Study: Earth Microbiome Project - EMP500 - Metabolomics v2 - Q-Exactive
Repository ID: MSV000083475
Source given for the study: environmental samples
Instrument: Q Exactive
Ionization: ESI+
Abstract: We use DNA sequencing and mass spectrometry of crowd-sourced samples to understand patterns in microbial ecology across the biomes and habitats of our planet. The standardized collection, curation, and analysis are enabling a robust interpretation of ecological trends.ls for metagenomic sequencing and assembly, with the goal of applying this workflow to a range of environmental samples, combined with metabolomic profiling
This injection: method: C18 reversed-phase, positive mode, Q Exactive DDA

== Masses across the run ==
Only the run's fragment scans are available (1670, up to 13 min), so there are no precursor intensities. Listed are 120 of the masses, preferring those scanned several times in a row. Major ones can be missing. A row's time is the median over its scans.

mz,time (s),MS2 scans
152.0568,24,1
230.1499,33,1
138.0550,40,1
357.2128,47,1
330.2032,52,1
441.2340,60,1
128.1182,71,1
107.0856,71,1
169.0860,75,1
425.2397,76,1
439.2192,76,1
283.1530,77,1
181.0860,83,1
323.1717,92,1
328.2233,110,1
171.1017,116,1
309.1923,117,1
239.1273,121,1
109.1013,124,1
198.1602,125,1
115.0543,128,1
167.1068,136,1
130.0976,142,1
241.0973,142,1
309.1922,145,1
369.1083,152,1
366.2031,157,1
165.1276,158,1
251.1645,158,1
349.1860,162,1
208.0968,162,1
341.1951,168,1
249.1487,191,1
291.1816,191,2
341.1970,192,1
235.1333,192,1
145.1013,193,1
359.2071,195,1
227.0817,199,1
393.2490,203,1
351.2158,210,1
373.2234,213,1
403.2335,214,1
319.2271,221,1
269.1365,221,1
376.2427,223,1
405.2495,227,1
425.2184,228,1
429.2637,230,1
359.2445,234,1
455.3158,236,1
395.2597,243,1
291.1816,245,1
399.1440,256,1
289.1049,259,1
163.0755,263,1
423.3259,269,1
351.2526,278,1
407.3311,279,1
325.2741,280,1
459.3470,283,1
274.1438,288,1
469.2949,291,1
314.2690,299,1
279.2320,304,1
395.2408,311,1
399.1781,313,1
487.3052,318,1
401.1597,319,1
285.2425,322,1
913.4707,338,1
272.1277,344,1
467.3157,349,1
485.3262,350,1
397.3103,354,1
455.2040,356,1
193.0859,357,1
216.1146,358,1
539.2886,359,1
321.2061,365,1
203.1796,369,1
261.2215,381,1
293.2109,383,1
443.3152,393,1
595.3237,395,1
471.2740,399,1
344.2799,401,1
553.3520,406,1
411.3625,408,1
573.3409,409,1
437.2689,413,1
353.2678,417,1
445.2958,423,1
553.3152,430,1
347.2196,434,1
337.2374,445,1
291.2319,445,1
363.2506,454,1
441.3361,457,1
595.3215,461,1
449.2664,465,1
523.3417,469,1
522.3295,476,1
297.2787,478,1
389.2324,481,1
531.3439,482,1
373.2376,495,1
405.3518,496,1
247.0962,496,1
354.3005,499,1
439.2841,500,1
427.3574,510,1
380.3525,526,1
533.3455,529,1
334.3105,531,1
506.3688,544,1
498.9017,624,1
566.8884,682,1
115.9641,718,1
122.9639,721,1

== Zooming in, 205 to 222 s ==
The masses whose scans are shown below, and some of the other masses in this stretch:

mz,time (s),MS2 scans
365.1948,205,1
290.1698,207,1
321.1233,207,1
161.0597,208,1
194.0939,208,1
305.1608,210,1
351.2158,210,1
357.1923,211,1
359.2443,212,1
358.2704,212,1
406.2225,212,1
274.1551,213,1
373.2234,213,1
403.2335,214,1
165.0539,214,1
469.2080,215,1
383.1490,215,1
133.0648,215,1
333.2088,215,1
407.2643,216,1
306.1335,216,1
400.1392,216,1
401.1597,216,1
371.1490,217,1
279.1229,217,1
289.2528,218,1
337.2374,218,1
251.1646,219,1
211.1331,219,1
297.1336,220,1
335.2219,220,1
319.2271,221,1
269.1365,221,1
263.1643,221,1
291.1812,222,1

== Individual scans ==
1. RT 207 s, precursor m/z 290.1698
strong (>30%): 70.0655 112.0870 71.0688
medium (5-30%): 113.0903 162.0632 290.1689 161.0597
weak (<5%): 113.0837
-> Small ions: 112.0870 C5H10N3+, 70.0655 C4H8N+.

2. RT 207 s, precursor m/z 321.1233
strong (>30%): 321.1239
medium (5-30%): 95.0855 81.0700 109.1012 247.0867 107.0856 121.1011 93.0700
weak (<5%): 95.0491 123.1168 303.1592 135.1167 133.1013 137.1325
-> Tentative composition C19H17N2O3+. May be an in-source fragment. (p = 0.56).
Fragment ions:
- m/z 81.0700 C6H9+
- m/z 93.0700 C7H9+
- m/z 95.0491 C6H7O+
- m/z 95.0855 C7H11+
- m/z 107.0856 C8H11+
- m/z 247.0867 C16H11N2O+ loss of C3H6O2
- m/z 321.1239 precursor

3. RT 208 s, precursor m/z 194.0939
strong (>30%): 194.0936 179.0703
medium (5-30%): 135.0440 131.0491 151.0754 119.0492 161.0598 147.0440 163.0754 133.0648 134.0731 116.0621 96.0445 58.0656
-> Reads as calcium adduct ion (CaC5H18N2O3+). (p = 0.54)

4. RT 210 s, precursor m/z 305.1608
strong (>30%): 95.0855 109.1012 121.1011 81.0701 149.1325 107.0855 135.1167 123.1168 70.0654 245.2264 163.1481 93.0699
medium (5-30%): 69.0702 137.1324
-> Tentative composition C15H21N4O3+. The call may need more than this one scan. (p = 0.54).
Chance of each structure for C15H20N4O3 [M+H]+:
- COc1cc(Cc2c(C)nc(N)nc2N)cc(OC)c1OC 0.09
- COc1cc(Nc2cc(N(C)C)ncn2)cc(OC)c1OC 0.03
- CNc1ncc(Cc2cc(OC)c(OC)c(OC)c2)c(N)n1 0.03
- none of these 0.85
Fragment ions:
- m/z 69.0702 C5H9+
- m/z 70.0654 C4H8N+
- m/z 81.0701 C6H9+
- m/z 93.0699 C7H9+
- m/z 95.0855 C7H11+
- m/z 107.0855 C8H11+
- m/z 109.1012 C8H13+
- m/z 137.1324 C10H17+
- m/z 149.1325 C11H17+
- m/z 163.1481 C12H19+

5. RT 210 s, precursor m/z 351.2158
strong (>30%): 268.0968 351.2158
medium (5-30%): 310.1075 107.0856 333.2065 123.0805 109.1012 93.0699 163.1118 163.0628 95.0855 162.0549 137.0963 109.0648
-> Tentative composition C20H31O5+. This scan alone may not settle the call.

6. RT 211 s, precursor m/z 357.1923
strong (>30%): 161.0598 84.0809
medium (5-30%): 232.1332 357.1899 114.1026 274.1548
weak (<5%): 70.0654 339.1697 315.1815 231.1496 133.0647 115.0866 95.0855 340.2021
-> Tentative composition C19H25N4O3+. (p = 0.56).
Fragment ions:
- m/z 70.0654 C4H8N+
- m/z 84.0809 C5H10N+
- m/z 114.1026 C5H12N3+
- m/z 161.0598 C10H9O2+
- m/z 232.1332 C14H18NO2+
- m/z 274.1548 C15H20N3O2+ loss of C4H5NO
- m/z 357.1899 precursor

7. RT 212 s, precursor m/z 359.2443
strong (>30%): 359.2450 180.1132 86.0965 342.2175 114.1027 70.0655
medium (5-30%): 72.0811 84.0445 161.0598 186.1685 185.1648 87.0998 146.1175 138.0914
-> Tentative composition C20H31N4O2+. (p = 0.70).
Fragment ions:
- m/z 70.0655 C4H8N+
- m/z 72.0811 C4H10N+
- m/z 84.0445 C4H6NO+
- m/z 86.0965 C5H12N+
- m/z 114.1027 C5H12N3+
- m/z 138.0914 C8H12NO+
- m/z 146.1175 C7H16NO2+
- m/z 161.0598 C10H9O2+
- m/z 180.1132 C9H14N3O+
- m/z 185.1648 C10H21N2O+
- m/z 342.2175 C20H28N3O2+ loss of NH3
- m/z 359.2450 precursor

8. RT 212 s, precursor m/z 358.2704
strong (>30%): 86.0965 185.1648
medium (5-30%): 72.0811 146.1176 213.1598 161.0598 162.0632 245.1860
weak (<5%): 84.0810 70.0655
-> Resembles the [M+H]+ spectrum of H-Leu-Ile-OH (CCC(C)C(NC(=O)C(N)CC(C)C)C(=O)O, m/z 245.1860); the precursor differs by +C6H11NO. Formula C18H35N3O4, [M+H]+. The formula is firmer than the structure.
Fragment ions:
- m/z 70.0655 C4H8N+
- m/z 72.0811 C4H10N+
- m/z 84.0810 C5H10N+
- m/z 86.0965 C5H12N+
- m/z 146.1176 C7H16NO2+
- m/z 185.1648 C10H21N2O+
- m/z 245.1860 C12H25N2O3+

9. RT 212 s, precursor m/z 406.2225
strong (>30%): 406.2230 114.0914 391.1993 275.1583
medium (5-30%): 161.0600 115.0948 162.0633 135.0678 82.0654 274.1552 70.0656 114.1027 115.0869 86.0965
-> Small ions: 115.0869 C5H11N2O+, 114.1027 C5H12N3+, 114.0914 C6H12NO+, 86.0965 C5H12N+, 82.0654 C5H8N+, 70.0656 C4H8N+.

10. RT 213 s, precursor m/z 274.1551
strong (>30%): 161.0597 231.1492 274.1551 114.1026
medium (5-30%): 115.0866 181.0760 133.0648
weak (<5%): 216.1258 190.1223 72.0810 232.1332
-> Level 4: C15H20N3O2+.
Fragment ions:
- m/z 114.1026 C5H12N3+
- m/z 115.0866 C5H11N2O+
- m/z 133.0648 C9H9O+
- m/z 161.0597 C10H9O2+
- m/z 181.0760 C12H9N2+
- m/z 231.1492 C14H19N2O+ loss of HNCO
- m/z 274.1551 precursor

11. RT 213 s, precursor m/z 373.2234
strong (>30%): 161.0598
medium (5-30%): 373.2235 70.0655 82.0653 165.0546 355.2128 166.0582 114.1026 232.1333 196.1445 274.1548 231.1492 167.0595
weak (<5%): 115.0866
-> Tentative composition C20H29N4O3+. (p = 0.86).
Fragment ions:
- m/z 70.0655 C4H8N+
- m/z 82.0653 C5H8N+
- m/z 114.1026 C5H12N3+
- m/z 161.0598 C10H9O2+
- m/z 165.0546 C9H9O3+
- m/z 167.0595 C11H7N2+
- m/z 196.1445 C10H18N3O+
- m/z 231.1492 C14H19N2O+
- m/z 232.1333 C14H18NO2+
- m/z 274.1548 C15H20N3O2+ loss of C5H9NO
- m/z 355.2128 C20H27N4O2+ loss of H2O
- m/z 373.2235 precursor

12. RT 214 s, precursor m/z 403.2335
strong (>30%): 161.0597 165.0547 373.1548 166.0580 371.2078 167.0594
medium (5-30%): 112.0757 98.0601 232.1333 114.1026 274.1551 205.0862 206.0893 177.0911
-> Losses from the precursor: CH4O to 371.2078. Small ions: 114.1026 C5H12N3+, 112.0757 C6H10NO+, 98.0601 C5H8NO+.

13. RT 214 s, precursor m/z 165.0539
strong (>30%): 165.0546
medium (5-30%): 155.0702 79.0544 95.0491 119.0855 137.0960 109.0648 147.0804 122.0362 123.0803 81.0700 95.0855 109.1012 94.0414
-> Ion formula C9H9O3+; adduct and structure open. (p = 0.91).
Fragment ions:
- m/z 79.0544 C6H7+ loss of C3H2O3
- m/z 81.0700 C6H9+ loss of C3O3
- m/z 94.0414 C6H6O+•
- m/z 95.0491 C6H7O+ loss of C3H2O2
- m/z 109.0648 C7H9O+ loss of C2O2
- m/z 122.0362 C7H6O2+•
- m/z 165.0546 precursor

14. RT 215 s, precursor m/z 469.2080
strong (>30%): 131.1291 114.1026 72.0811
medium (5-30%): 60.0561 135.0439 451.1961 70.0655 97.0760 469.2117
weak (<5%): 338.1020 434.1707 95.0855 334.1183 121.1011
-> Ion C24H29N4O6+, likely [M+H]+ of C24H28N4O6; structure open. (p = 0.93).
Fragment ions:
- m/z 70.0655 C4H8N+
- m/z 72.0811 C4H10N+
- m/z 95.0855 C7H11+
- m/z 97.0760 C5H9N2+
- m/z 114.1026 C5H12N3+
- m/z 131.1291 C5H15N4+
- m/z 135.0439 C8H7O2+
- m/z 334.1183 C19H16N3O3+
- m/z 338.1020 C19H16NO5+
- m/z 434.1707 C24H24N3O5+ loss of H2O + NH3
- m/z 469.2117 precursor

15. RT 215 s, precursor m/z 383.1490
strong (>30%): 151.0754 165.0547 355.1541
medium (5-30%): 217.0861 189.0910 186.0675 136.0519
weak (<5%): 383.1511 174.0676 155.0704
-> Ion formula C22H23O6+; adduct and structure open. (p = 0.99).
Fragment ions:
- m/z 151.0754 C9H11O2+
- m/z 165.0547 C9H9O3+
- m/z 189.0910 C12H13O2+
- m/z 217.0861 C13H13O3+
- m/z 355.1541 C21H23O5+ loss of CO
- m/z 383.1511 precursor

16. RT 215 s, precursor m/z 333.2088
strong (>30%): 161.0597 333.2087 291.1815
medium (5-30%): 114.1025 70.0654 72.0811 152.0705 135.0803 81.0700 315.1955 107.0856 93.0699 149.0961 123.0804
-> Small ions: 123.0804 C8H11O+, 114.1025 C5H12N3+, 107.0856 C8H11+, 93.0699 C7H9+, 81.0700 C6H9+, 72.0811 C4H10N+, 70.0654 C4H8N+.

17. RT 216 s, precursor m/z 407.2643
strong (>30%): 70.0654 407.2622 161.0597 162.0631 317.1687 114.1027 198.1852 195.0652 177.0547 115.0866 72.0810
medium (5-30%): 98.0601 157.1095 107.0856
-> Small ions: 115.0866 C5H11N2O+, 114.1027 C5H12N3+, 107.0856 C8H11+, 98.0601 C5H8NO+, 72.0810 C4H10N+, 70.0654 C4H8N+.

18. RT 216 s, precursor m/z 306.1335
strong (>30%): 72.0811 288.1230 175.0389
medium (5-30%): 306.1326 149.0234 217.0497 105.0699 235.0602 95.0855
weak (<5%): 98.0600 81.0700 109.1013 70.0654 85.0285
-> Ion C16H20NO5+, likely [M+H]+ of C16H19NO5; structure open. (p = 0.91).
Fragment ions:
- m/z 72.0811 C4H10N+
- m/z 81.0700 C6H9+
- m/z 95.0855 C7H11+
- m/z 98.0600 C5H8NO+
- m/z 105.0699 C8H9+
- m/z 149.0234 C8H5O3+
- m/z 175.0389 C10H7O3+
- m/z 217.0497 C12H9O4+ loss of C4H11NO
- m/z 235.0602 C12H11O5+ loss of C4H9N
- m/z 288.1230 C16H18NO4+ loss of H2O
- m/z 306.1326 precursor

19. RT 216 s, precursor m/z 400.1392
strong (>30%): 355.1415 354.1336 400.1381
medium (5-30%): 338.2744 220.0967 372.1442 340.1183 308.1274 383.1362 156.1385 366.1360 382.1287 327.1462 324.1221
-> Ion formula C21H22NO7+; adduct and structure open. (p = 0.99).
Fragment ions:
- m/z 220.0967 C12H14NO3+
- m/z 308.1274 C19H18NO3+ loss of C2H4O4
- m/z 324.1221 C19H18NO4+ loss of C2H4O3
- m/z 340.1183 C19H18NO5+ loss of C2H4O2
- m/z 354.1336 C20H20NO5+ loss of CH2O2
- m/z 355.1415 C20H21NO5+•
- m/z 372.1442 C20H22NO6+ loss of CO
- m/z 382.1287 C21H20NO6+ loss of H2O
- m/z 383.1362 C21H21NO6+•
- m/z 400.1381 precursor

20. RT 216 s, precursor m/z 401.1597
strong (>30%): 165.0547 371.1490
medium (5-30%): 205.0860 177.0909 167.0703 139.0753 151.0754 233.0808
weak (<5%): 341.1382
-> Ion formula C22H25O7+; adduct and structure open. (p = 1.00).
Fragment ions:
- m/z 139.0753 C8H11O2+
- m/z 151.0754 C9H11O2+
- m/z 165.0547 C9H9O3+
- m/z 167.0703 C9H11O3+
- m/z 177.0909 C11H13O2+
- m/z 205.0860 C12H13O3+
- m/z 233.0808 C13H13O4+
- m/z 371.1490 C21H23O6+ loss of CH2O

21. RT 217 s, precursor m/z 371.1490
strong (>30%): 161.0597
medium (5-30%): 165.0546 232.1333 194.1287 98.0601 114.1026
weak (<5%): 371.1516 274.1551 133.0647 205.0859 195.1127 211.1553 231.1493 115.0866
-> Tentative composition C21H23O6+. Another ion of the same compound would help confirm this. (p = 0.89).
Fragment ions:
- m/z 161.0597 C10H9O2+
- m/z 165.0546 C9H9O3+
- m/z 371.1516 precursor

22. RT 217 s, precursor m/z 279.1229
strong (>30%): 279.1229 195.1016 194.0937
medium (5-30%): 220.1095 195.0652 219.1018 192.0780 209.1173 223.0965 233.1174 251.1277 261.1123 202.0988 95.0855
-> Ion formula C15H19O5+; adduct and structure open. (p = 0.99).
Fragment ions:
- m/z 95.0855 C7H11+
- m/z 192.0780 C11H12O3+•
- m/z 194.0937 C11H14O3+•
- m/z 195.0652 C10H11O4+ loss of C5H8O
- m/z 195.1016 C11H15O3+ loss of C4H4O2
- m/z 202.0988 C13H14O2+•
- m/z 209.1173 C12H17O3+ loss of C3H2O2
- m/z 219.1018 C13H15O3+ loss of C2H4O2
- m/z 220.1095 C13H16O3+•
- m/z 223.0965 C12H15O4+ loss of C3H4O
- m/z 233.1174 C14H17O3+ loss of CH2O2
- m/z 251.1277 C14H19O4+ loss of CO
- m/z 261.1123 C15H17O4+ loss of H2O
- m/z 279.1229 precursor

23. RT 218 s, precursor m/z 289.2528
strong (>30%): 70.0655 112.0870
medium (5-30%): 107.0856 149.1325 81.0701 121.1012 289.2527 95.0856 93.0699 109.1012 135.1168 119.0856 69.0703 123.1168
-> Small ions: 149.1325 C11H17+, 119.0856 C9H11+, 109.1012 C8H13+, 107.0856 C8H11+, 95.0856 C7H11+, 93.0699 C7H9+, 81.0701 C6H9+, 70.0655 C4H8N+, 69.0703 C5H9+.

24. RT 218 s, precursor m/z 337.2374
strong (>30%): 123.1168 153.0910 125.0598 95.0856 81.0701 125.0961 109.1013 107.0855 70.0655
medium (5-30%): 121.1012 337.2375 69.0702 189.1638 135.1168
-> Small ions: 153.0910 C9H13O2+, 125.0961 C8H13O+, 125.0598 C7H9O2+, 109.1013 C8H13+, 107.0855 C8H11+, 95.0856 C7H11+, 81.0701 C6H9+, 70.0655 C4H8N+, 69.0702 C5H9+.

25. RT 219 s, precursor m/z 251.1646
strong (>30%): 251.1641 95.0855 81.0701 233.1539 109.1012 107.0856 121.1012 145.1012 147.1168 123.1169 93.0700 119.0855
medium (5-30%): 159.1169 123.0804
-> Ion formula C15H23O3+; adduct and structure open. (p = 1.00).
Fragment ions:
- m/z 81.0701 C6H9+
- m/z 93.0700 C7H9+
- m/z 95.0855 C7H11+
- m/z 107.0856 C8H11+
- m/z 109.1012 C8H13+
- m/z 119.0855 C9H11+
- m/z 123.0804 C8H11O+
- m/z 145.1012 C11H13+
- m/z 159.1169 C12H15+ loss of C3H8O3
- m/z 233.1539 C15H21O2+ loss of H2O
- m/z 251.1641 precursor

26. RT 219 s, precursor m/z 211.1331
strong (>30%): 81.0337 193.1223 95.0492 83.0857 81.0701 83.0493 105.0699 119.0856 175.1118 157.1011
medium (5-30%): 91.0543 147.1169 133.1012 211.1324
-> Ion formula C12H19O3+; adduct and structure open. (p = 1.00).
Chance of each structure for C12H18O3 [M+H]+:
- 2-furan-octanoic acid, O=C(O)CCCCCCCc1ccco1 0.35
- none of these 0.65
Fragment ions:
- m/z 81.0337 C5H5O+
- m/z 81.0701 C6H9+
- m/z 83.0493 C5H7O+
- m/z 83.0857 C6H11+
- m/z 91.0543 C7H7+
- m/z 95.0492 C6H7O+
- m/z 105.0699 C8H9+
- m/z 119.0856 C9H11+ loss of C3H8O3
- m/z 157.1011 C12H13+ loss of 3 H2O
- m/z 175.1118 C12H15O+ loss of 2 H2O
- m/z 193.1223 C12H17O2+ loss of H2O
- m/z 211.1324 precursor

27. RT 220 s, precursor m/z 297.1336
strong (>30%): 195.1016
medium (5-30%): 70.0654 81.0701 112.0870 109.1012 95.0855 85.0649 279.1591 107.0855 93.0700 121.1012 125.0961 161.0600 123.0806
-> Small ions: 125.0961 C8H13O+, 123.0806 C8H11O+, 112.0870 C5H10N3+, 109.1012 C8H13+, 107.0855 C8H11+, 95.0855 C7H11+, 93.0700 C7H9+, 85.0649 C5H9O+, 81.0701 C6H9+, 70.0654 C4H8N+.

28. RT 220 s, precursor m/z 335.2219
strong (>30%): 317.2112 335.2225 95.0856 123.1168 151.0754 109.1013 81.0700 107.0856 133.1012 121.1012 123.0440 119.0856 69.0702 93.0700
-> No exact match. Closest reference: FA 18:3;O2 ([M+H-H2O]+ 293.2111), shifted by +42.0106 (+C2H2O). That gives C20H31O4+. The link is tentative.
Fragment ions:
- m/z 69.0702 C5H9+
- m/z 81.0700 C6H9+
- m/z 93.0700 C7H9+
- m/z 95.0856 C7H11+
- m/z 107.0856 C8H11+
- m/z 109.1013 C8H13+
- m/z 119.0856 C9H11+
- m/z 123.0440 C7H7O2+
- m/z 151.0754 C9H11O2+
- m/z 317.2112 C20H29O3+ loss of H2O
- m/z 335.2225 precursor

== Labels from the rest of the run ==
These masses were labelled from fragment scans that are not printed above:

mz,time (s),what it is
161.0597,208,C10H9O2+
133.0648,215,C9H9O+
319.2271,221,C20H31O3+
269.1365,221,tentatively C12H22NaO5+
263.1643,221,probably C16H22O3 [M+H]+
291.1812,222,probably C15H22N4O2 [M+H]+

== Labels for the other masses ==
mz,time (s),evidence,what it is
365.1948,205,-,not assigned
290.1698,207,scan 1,not assigned
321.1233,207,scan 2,tentatively C19H17N2O3+
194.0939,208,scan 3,probably a calcium adduct ion
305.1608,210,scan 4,tentatively C15H21N4O3+
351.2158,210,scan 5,tentatively C20H31O5+
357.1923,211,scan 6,tentatively C19H25N4O3+
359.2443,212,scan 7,tentatively C20H31N4O2+
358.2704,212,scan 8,probably C18H35N3O4 [M+H]+
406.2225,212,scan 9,not assigned
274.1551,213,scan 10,C15H20N3O2+
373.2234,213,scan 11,tentatively C20H29N4O3+
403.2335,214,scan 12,not assigned
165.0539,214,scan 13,C9H9O3+
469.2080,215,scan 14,probably C24H28N4O6 [M+H]+
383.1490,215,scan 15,C22H23O6+
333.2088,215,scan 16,not assigned
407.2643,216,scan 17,not assigned
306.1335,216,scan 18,probably C16H19NO5 [M+H]+
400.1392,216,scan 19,C21H22NO7+
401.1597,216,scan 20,C22H25O7+
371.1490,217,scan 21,tentatively C21H23O6+
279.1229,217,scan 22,C15H19O5+
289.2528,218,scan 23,not assigned
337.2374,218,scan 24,not assigned
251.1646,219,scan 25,C15H23O3+
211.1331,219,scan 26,C12H19O3+
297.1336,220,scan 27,not assigned
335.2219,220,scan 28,C20H31O4+